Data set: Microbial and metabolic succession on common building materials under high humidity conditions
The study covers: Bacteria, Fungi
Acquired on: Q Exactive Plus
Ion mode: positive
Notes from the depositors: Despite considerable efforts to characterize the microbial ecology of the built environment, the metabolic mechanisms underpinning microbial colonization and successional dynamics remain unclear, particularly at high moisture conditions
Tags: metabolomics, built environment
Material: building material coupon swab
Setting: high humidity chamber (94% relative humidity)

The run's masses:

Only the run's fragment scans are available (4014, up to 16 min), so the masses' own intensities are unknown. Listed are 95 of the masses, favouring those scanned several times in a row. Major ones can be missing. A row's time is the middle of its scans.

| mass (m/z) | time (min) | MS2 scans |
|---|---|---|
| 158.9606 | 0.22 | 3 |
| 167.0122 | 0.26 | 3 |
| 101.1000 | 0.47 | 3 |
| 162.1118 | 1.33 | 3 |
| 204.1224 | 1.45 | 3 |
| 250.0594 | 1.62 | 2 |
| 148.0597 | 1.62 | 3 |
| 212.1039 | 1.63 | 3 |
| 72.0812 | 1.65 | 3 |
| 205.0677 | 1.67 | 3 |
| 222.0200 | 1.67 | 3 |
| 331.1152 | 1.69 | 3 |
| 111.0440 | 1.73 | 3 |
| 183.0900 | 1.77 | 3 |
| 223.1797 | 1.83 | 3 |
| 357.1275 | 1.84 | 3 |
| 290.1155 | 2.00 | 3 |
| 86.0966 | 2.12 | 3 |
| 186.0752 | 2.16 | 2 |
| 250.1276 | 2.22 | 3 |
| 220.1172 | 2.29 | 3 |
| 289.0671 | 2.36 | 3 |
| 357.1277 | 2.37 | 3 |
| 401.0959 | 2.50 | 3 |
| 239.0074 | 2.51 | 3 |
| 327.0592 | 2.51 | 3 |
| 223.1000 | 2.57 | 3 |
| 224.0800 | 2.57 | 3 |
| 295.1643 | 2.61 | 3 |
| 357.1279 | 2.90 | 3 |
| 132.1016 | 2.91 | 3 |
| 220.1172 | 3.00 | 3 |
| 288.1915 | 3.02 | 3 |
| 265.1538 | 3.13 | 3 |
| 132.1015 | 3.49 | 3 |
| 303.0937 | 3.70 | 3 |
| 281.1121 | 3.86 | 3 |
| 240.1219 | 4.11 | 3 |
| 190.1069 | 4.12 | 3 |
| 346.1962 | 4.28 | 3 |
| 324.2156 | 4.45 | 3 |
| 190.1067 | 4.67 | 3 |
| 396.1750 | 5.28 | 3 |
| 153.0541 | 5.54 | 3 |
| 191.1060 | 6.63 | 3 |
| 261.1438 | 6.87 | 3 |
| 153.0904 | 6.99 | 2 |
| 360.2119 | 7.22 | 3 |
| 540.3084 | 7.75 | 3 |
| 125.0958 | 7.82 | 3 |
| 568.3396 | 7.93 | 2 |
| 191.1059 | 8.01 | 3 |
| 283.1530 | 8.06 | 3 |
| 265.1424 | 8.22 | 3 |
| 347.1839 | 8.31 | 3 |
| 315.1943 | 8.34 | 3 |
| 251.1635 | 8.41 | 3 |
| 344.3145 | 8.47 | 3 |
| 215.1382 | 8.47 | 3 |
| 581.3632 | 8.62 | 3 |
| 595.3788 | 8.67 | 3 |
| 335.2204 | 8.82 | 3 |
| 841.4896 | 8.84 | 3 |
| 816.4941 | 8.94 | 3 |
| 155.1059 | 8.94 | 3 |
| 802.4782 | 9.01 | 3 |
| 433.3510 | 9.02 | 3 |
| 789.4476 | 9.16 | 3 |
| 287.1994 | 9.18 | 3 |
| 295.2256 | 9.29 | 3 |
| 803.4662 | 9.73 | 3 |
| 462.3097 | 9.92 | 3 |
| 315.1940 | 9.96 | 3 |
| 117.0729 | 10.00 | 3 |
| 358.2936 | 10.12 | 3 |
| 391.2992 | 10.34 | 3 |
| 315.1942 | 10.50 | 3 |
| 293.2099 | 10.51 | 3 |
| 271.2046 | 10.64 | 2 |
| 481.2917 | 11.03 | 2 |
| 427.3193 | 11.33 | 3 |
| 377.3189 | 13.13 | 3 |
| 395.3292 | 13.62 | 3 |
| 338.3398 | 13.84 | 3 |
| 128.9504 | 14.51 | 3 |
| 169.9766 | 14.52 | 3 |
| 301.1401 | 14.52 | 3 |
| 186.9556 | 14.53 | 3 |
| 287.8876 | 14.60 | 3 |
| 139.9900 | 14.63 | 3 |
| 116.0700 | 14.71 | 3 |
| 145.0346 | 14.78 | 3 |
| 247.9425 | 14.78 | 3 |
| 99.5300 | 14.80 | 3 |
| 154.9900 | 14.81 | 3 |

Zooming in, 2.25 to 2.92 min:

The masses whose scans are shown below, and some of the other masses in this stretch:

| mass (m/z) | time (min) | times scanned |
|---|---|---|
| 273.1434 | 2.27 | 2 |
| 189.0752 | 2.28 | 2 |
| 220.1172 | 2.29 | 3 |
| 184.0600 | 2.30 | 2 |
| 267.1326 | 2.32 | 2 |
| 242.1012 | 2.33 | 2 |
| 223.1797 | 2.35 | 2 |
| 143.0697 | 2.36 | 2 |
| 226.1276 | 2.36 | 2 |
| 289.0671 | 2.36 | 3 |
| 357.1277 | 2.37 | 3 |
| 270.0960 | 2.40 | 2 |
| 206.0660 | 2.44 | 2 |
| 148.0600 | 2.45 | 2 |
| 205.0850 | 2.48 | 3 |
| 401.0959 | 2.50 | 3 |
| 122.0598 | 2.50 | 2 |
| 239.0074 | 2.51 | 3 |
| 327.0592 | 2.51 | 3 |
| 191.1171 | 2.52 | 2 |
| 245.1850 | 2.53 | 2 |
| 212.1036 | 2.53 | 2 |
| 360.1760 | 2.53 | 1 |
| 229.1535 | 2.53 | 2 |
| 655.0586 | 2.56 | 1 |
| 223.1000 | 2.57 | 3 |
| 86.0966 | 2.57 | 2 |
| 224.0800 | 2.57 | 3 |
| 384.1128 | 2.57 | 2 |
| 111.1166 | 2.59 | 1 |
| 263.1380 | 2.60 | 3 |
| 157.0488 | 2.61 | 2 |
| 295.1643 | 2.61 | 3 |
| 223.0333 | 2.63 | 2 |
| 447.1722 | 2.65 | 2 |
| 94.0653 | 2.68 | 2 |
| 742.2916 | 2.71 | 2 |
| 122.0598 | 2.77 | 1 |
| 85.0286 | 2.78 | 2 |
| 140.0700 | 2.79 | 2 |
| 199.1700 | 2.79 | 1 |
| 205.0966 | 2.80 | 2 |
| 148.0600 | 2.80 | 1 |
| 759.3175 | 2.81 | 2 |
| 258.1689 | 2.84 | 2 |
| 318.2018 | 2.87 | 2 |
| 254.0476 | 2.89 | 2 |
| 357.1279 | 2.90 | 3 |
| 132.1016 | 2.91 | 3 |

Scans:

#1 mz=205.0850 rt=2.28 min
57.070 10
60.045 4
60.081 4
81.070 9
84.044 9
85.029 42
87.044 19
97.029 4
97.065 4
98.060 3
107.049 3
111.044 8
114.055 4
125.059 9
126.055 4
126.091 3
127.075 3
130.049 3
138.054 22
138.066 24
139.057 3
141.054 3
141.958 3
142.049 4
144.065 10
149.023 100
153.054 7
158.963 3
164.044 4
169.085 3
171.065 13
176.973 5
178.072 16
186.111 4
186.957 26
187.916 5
Composition C12H13O3+; not identified further. Estimated probability 0.96.
Structure candidates for C12H14O4 [M+H-H2O]+, most likely first:
  Monobutyl phthalate, CCCCOC(=O)c1ccccc1C(=O)O, p=26%
  Diethyl phthalate, CCOC(=O)c1ccccc1C(=O)OCC, p=6%
  other, p=68%
Fragment ions:
  m/z 153.054 C8H9O3+ (C4H4 lost)
  m/z 149.023 C8H5O3+ (C4H8 lost)
  m/z 125.059 C7H9O2+ (C5H4O lost)
  m/z 111.044 C6H7O2+ (C6H6O lost)
  m/z 97.065 C6H9O+ (C6H4O2 lost)
  m/z 97.029 C5H5O2+ (C7H8O lost)
  m/z 87.044 C4H7O2+ (C8H6O lost)
  m/z 85.029 C4H5O2+ (C8H8O lost)
  m/z 81.070 C6H9+ (C6H4O3 lost)
  m/z 57.070 C4H9+ (C8H4O3 lost)

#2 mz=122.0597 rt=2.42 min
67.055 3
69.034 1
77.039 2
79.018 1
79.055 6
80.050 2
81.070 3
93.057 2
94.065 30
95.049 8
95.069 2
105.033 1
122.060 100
Composition C7H8NO+; not identified further. Estimated probability 1.00.
Fragment ions:
  m/z 122.060 C7H8NO+ (precursor)
  m/z 105.033 C7H5O+ (NH3 lost)
  m/z 95.049 C6H7O+ (HCN lost)
  m/z 94.065 C6H8N+ (CO lost)
  m/z 80.050 C5H6N+ (C2H2O lost)
  m/z 79.055 C6H7+ (HNCO lost)
  m/z 79.018 C5H3O+ (C2H5N lost)
  m/z 77.039 C6H5+ (CH3NO lost)
  m/z 67.055 C5H7+ (C2HNO lost)

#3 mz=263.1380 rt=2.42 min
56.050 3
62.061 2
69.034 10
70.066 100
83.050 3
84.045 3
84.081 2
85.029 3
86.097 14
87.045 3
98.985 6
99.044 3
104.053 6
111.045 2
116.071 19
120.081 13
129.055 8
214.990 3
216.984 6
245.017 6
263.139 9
Tentatively Prolylyphenylalanine, O=C(O)C(Cc1ccccc1)NC(=O)C1CCCN1 or a related isomer (C14H18N2O3, [M+H]+). Estimated probability 0.54. Likely class: Carboxylic acids and derivatives.
Fragment ions:
  m/z 263.139 C14H19N2O3+ (precursor)
  m/z 129.055 C6H9O3+ (C8H10N2 lost)
  m/z 120.081 C8H10N+ (C6H9NO3 lost)
  m/z 116.071 C5H10NO2+ (C9H9NO lost)
  m/z 86.097 C5H12N+ (C9H7NO3 lost)
  m/z 70.066 C4H8N+ (C10H11NO3 lost)
  m/z 69.034 C4H5O+ (C10H14N2O2 lost)

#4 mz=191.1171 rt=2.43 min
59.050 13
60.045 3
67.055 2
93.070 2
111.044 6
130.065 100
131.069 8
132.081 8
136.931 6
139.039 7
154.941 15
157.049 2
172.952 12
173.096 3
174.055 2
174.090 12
[M+H]+ of C11H14N2O; best candidate, uncertain: Tryptophanol, NC(CO)Cc1c[nH]c2ccccc12. Estimated probability 0.69. Likely class: Indoles and derivatives.
Structure candidates for C11H14N2O [M+H]+, most likely first:
  Tryptophanol, NC(CO)Cc1c[nH]c2ccccc12, p=69%
  other, p=31%
Fragment ions:
  m/z 174.090 C11H12NO+ (NH3 lost)
  m/z 132.081 C9H10N+ (C2H5NO lost)
  m/z 130.065 C9H8N+ (C2H7NO lost)
  m/z 59.050 C3H7O+ (C8H8N2 lost)

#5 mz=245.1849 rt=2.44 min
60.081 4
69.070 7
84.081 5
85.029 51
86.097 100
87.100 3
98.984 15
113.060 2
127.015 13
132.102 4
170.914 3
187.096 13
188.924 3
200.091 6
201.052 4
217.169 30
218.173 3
C12H25N2O3+; most likely C12H24N2O3 as [M+H]+. No structure assigned. Estimated probability 0.96. Likely class: Carboxylic acids and derivatives.
Structure candidates for C12H24N2O3 [M+H]+, most likely first:
  Isoleucylisoleucine, CCC(C)C(N)C(=O)NC(C(=O)O)C(C)CC, p=6%
  Leucylleucine, CC(C)CC(N)C(=O)NC(CC(C)C)C(=O)O, p=4%
  other, p=90%
Fragment ions:
  m/z 86.097 C5H12N+ (C7H13NO3 lost)
  m/z 85.029 C4H5O2+ (C8H20N2O lost)
  m/z 84.081 C5H10N+ (C7H15NO3 lost)
  m/z 69.070 C5H9+ (C7H16N2O3 lost)
  m/z 60.081 C3H10N+ (C9H15NO3 lost)

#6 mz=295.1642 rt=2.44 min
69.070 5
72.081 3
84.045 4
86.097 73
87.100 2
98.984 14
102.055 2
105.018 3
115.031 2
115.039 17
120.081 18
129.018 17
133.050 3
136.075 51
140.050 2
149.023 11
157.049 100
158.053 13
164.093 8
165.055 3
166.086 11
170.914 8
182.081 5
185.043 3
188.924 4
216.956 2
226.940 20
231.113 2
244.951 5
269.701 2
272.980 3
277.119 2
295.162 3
Ion formula probably C15H23N2O4+. Estimated probability 0.57.
Structure candidates for C15H22N2O4 [M+H]+, most likely first:
  H-Tyr-Ile-OH, CCC(C)C(NC(=O)C(N)Cc1ccc(O)cc1)C(=O)O, p=10%
  H-Tyr-Leu-OH, CC(C)CC(NC(=O)C(N)Cc1ccc(O)cc1)C(=O)O, p=9%
  other, p=81%
Fragment ions:
  m/z 295.162 C15H23N2O4+ (precursor)
  m/z 182.081 C9H12NO3+ (C6H11NO lost)
  m/z 166.086 C9H12NO2+ (C6H11NO2 lost)
  m/z 157.049 C7H9O4+ (C8H14N2 lost)
  m/z 149.023 C8H5O3+ (C7H18N2O lost)
  m/z 136.075 C8H10NO+ (C7H13NO3 lost)
  m/z 129.018 C5H5O4+ (C10H18N2 lost)
  m/z 120.081 C8H10N+ (C7H13NO4 lost)
  m/z 115.039 C5H7O3+ (C10H16N2O lost)
  m/z 86.097 C5H12N+
  m/z 69.070 C5H9+

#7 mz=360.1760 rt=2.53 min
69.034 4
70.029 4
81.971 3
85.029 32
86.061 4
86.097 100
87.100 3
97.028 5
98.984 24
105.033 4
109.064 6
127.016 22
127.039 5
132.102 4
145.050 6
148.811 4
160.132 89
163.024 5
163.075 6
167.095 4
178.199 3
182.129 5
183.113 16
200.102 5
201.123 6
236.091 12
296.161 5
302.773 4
By mass alone: 109.064 C7H9O+, 86.097 C5H12N+, 85.029 C4H5O2+. Commonly read as 86.097 (leucine or isoleucine immonium), though other structures fit.

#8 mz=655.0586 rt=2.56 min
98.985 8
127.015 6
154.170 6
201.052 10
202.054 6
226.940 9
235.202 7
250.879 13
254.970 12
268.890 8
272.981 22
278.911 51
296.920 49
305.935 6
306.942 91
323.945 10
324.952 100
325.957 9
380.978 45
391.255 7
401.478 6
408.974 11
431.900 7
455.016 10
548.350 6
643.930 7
Likely inorganic or metal-containing ion. Estimated probability 0.65.

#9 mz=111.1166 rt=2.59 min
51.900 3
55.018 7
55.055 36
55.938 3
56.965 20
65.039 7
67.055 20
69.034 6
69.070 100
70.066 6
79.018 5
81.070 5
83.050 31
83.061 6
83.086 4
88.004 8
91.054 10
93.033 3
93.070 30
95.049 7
Composition C8H15+; not identified further. Estimated probability 1.00.
Fragment ions:
  m/z 83.086 C6H11+ (C2H4 lost)
  m/z 81.070 C6H9+ (C2H6 lost)
  m/z 69.070 C5H9+ (C3H6 lost)
  m/z 67.055 C5H7+ (C3H8 lost)
  m/z 55.055 C4H7+ (C4H8 lost)

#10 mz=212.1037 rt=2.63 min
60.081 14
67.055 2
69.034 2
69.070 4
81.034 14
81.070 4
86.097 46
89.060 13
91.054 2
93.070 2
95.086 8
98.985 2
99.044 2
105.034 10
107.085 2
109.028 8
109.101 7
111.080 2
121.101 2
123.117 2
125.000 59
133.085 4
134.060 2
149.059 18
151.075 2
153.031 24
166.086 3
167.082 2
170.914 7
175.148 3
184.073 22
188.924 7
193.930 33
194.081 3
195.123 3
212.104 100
Composition C7H19NO4P+; not identified further. Estimated probability 0.96.
Structure candidates for C7H19NO4P [M]+, most likely first:
  2-[ethoxy(hydroxy)phosphoryl]oxyethyl-trimethylazanium, CCOP(=O)(O)OCC[N+](C)(C)C, p=32%
  other, p=68%
Fragment ions:
  m/z 212.104 C7H19NO4P+ (precursor)
  m/z 184.073 C5H15NO4P+ (C2H4 lost)
  m/z 153.031 C4H10O4P+ (C3H9N lost)
  m/z 125.000 C2H6O4P+ (C5H13N lost)
  m/z 105.034 C7H5O+
  m/z 95.086 C7H11+
  m/z 86.097 C5H12N+ (C2H7O4P lost)
  m/z 81.070 C6H9+
  m/z 81.034 C5H5O+
  m/z 69.070 C5H9+
  m/z 60.081 C3H10N+ (C4H9O4P lost)

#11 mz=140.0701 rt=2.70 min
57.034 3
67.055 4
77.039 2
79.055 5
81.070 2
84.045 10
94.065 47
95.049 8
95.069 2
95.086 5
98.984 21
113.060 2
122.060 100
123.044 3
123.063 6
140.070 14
C7H10NO2+; most likely C7H9NO2 as [M+H]+. No structure assigned. Estimated probability 0.86.
Fragment ions:
  m/z 140.070 C7H10NO2+ (precursor)
  m/z 122.060 C7H8NO+ (H2O lost)
  m/z 95.049 C6H7O+ (CH3NO lost)
  m/z 94.065 C6H8N+ (CH2O2 lost)
  m/z 84.045 C4H6NO+ (C3H4O lost)
  m/z 79.055 C6H7+ (CH3NO2 lost)

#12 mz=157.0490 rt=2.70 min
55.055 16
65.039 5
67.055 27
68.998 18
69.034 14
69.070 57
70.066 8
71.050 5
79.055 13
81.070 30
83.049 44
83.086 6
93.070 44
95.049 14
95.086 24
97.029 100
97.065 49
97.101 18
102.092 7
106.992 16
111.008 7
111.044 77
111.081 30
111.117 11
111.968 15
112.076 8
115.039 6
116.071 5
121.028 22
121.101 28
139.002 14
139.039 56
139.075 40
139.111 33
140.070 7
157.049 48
C7H9O4+; most likely C7H8O4 as [M+H]+. No structure assigned. Estimated probability 0.80.
Fragment ions:
  m/z 157.049 C7H9O4+ (precursor)
  m/z 139.039 C7H7O3+ (H2O lost)
  m/z 121.028 C7H5O2+ (2 H2O lost)
  m/z 115.039 C5H7O3+ (C2H2O lost)
  m/z 111.044 C6H7O2+ (CH2O2 lost)
  m/z 111.008 C5H3O3+ (C2H6O lost)
  m/z 97.029 C5H5O2+ (C2H4O2 lost)
  m/z 95.049 C6H7O+ (CH2O3 lost)
  m/z 83.049 C5H7O+ (C2H2O3 lost)
  m/z 79.055 C6H7+ (CH2O4 lost)
  m/z 71.050 C4H7O+ (C3H2O3 lost)
  m/z 69.070 C5H9+ (C2O4 lost)
  m/z 69.034 C4H5O+ (C3H4O3 lost)
  m/z 68.998 C3HO2+ (C4H8O2 lost)
  m/z 67.055 C5H7+ (C2H2O4 lost)
  m/z 65.039 C5H5+ (C2H4O4 lost)
  m/z 55.055 C4H7+ (C3H2O4 lost)

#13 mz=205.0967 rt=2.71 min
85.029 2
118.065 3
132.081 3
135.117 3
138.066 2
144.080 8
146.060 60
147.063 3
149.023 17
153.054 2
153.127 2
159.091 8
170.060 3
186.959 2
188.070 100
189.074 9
Level 2: Tryptophan | C11H12N2O2 | [M+H]+ | c12ccccc1c(CC(N)C(=O)O)c[nH]2 Ambiguous: O=C(O)CNCc1c[nH]c2ccccc12 fits too. Compound class: Organoheterocyclic compounds > Indoles and derivatives.
Fragment ions:
  m/z 188.070 C11H10NO2+ (NH3 lost)
  m/z 170.060 C11H8NO+ (H2O + NH3 lost)
  m/z 159.091 C10H11N2+ (CH2O2 lost)
  m/z 146.060 C9H8NO+ (C2H5NO lost)
  m/z 144.080 C10H10N+ (CH3NO2 lost)
  m/z 132.081 C9H10N+ (C2H3NO2 lost)
  m/z 118.065 C8H8N+ (C3H5NO2 lost)

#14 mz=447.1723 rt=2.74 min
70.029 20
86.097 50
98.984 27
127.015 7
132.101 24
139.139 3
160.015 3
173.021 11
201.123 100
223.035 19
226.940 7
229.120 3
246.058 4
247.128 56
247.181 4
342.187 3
Tentative formulas, best first: C20H28N2NaO8+ 0.43. By mass alone: 86.097 C5H12N+, 70.029 C3H4NO+. Commonly read as 86.097 (leucine or isoleucine immonium), though other structures fit.

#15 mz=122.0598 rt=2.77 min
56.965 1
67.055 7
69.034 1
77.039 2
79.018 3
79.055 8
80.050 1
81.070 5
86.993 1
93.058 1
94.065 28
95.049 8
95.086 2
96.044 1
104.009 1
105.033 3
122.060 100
Composition C7H8NO+; not identified further. Estimated probability 1.00.
Fragment ions:
  m/z 122.060 C7H8NO+ (precursor)
  m/z 105.033 C7H5O+ (NH3 lost)
  m/z 95.049 C6H7O+ (HCN lost)
  m/z 94.065 C6H8N+ (CO lost)
  m/z 79.055 C6H7+ (HNCO lost)
  m/z 79.018 C5H3O+ (C2H5N lost)
  m/z 77.039 C6H5+ (CH3NO lost)
  m/z 67.055 C5H7+ (C2HNO lost)

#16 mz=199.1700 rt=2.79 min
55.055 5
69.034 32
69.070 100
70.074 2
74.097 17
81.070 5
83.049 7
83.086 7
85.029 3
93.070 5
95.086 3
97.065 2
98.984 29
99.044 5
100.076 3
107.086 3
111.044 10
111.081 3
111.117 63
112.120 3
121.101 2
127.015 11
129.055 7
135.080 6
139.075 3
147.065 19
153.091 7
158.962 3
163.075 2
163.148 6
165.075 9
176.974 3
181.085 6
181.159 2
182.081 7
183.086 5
Composition C12H23O2+; not identified further. Estimated probability 0.91.
Fragment ions:
  m/z 163.148 C12H19+ (2 H2O lost)
  m/z 111.117 C8H15+ (C4H8O2 lost)
  m/z 99.044 C5H7O2+ (C7H16 lost)
  m/z 93.070 C7H9+
  m/z 83.086 C6H11+ (C6H12O2 lost)
  m/z 83.049 C5H7O+ (C7H16O lost)
  m/z 81.070 C6H9+ (C6H14O2 lost)
  m/z 69.070 C5H9+ (C7H14O2 lost)
  m/z 69.034 C4H5O+ (C8H18O lost)
  m/z 55.055 C4H7+ (C8H16O2 lost)

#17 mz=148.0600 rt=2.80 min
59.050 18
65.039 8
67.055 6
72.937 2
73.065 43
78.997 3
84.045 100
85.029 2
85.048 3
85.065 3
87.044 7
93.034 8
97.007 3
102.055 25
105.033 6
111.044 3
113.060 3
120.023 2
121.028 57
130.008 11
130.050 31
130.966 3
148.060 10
glutamic acid, NC(CCC(=O)O)C(=O)O; C5H9NO4, [M+H]+. No standard was run. Estimated probability 0.91. Likely class: Carboxylic acids and derivatives.
Structure candidates for C5H9NO4 [M+H]+, most likely first:
  glutamic acid, NC(CCC(=O)O)C(=O)O, p=91%
  other, p=9%
Fragment ions:
  m/z 148.060 C5H10NO4+ (precursor)
  m/z 130.050 C5H8NO3+ (H2O lost)
  m/z 102.055 C4H8NO2+ (CH2O2 lost)
  m/z 87.044 C4H7O2+ (CH3NO2 lost)
  m/z 84.045 C4H6NO+ (CH2O2 + H2O lost)
  m/z 73.065 C4H9O+ (CHNO3 lost)
  m/z 59.050 C3H7O+ (C2H3NO3 lost)

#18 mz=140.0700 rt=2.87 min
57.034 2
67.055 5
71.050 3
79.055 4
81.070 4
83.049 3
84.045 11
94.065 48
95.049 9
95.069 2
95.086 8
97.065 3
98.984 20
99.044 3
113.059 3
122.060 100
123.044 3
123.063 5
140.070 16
C7H10NO2+; most likely C7H9NO2 as [M+H]+. No structure assigned. Estimated probability 0.86.
Fragment ions:
  m/z 140.070 C7H10NO2+ (precursor)
  m/z 122.060 C7H8NO+ (H2O lost)
  m/z 95.049 C6H7O+ (CH3NO lost)
  m/z 94.065 C6H8N+ (CH2O2 lost)
  m/z 84.045 C4H6NO+ (C3H4O lost)
  m/z 79.055 C6H7+ (CH3NO2 lost)
  m/z 67.055 C5H7+ (C2H3NO2 lost)

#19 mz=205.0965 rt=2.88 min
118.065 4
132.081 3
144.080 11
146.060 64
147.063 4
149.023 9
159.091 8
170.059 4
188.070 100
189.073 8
Level 2: Tryptophan | C11H12N2O2 | [M+H]+ | NC(Cc1c[nH]c2ccccc12)C(=O)O The isomer O=C(O)CNCc1c[nH]c2ccccc12 fits about as well. Compound class: Indoles and derivatives.
Fragment ions:
  m/z 188.070 C11H10NO2+ (NH3 lost)
  m/z 170.059 C11H8NO+ (H2O + NH3 lost)
  m/z 159.091 C10H11N2+ (CH2O2 lost)
  m/z 146.060 C9H8NO+ (C2H5NO lost)
  m/z 144.080 C10H10N+ (CH3NO2 lost)
  m/z 132.081 C9H10N+ (C2H3NO2 lost)
  m/z 118.065 C8H8N+ (C3H5NO2 lost)

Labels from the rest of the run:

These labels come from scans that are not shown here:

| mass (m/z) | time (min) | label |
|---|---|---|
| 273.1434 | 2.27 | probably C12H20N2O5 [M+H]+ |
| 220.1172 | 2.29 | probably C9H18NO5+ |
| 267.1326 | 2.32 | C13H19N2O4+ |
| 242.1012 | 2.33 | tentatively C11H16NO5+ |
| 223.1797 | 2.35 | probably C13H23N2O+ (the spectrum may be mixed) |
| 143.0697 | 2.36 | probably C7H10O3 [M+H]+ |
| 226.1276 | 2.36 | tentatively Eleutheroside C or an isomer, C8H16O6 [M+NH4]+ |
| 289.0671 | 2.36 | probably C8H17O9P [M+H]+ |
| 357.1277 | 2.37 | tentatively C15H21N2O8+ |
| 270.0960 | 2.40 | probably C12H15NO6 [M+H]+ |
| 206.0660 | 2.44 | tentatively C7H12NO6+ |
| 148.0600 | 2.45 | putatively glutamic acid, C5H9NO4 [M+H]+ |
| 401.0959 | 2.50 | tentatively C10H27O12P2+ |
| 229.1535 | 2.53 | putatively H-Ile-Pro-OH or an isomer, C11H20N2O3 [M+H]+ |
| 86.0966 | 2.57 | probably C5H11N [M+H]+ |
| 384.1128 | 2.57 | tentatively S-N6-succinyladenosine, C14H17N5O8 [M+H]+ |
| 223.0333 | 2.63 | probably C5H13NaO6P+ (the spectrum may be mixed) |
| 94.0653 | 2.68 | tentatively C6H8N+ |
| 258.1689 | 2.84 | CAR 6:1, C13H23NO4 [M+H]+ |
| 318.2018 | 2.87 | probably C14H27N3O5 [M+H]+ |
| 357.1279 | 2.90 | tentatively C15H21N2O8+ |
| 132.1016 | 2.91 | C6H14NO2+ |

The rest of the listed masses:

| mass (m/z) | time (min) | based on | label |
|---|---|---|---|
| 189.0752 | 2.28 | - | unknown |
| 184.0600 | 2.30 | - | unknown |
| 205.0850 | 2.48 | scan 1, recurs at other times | C12H13O3+ (perhaps background, or a peak's tail) |
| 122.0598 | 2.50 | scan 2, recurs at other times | C7H8NO+ (perhaps background, or a peak's tail) |
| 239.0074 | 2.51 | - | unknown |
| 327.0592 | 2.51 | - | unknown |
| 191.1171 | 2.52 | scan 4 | tentatively Tryptophanol, C11H14N2O [M+H]+ |
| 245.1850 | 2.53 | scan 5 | probably C12H24N2O3 [M+H]+ |
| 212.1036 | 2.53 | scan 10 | C7H19NO4P+ |
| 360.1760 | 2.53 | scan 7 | unknown |
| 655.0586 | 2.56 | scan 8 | probably an inorganic or metal-containing ion |
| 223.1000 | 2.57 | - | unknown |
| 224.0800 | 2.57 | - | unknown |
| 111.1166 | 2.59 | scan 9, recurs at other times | C8H15+ (perhaps background, or a peak's tail) |
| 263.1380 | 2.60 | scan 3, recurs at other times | tentatively Prolylyphenylalanine or an isomer, C14H18N2O3 [M+H]+ (perhaps background, or a peak's tail) |
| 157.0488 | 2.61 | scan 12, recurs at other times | probably C7H8O4 [M+H]+ (perhaps background, or a peak's tail) |
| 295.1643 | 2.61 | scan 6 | tentatively C15H23N2O4+ |
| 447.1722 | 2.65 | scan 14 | unknown |
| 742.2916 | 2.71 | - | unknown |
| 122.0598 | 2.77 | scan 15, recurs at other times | C7H8NO+ (perhaps background, or a peak's tail) |
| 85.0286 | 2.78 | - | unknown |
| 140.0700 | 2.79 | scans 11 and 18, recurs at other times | probably C7H9NO2 [M+H]+ (perhaps background, or a peak's tail) |
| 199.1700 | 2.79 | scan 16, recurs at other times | C12H23O2+ (perhaps background, or a peak's tail) |
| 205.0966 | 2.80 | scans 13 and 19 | putatively Tryptophan or an isomer, C11H12N2O2 [M+H]+ |
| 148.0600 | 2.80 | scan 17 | glutamic acid, C5H9NO4 [M+H]+ |
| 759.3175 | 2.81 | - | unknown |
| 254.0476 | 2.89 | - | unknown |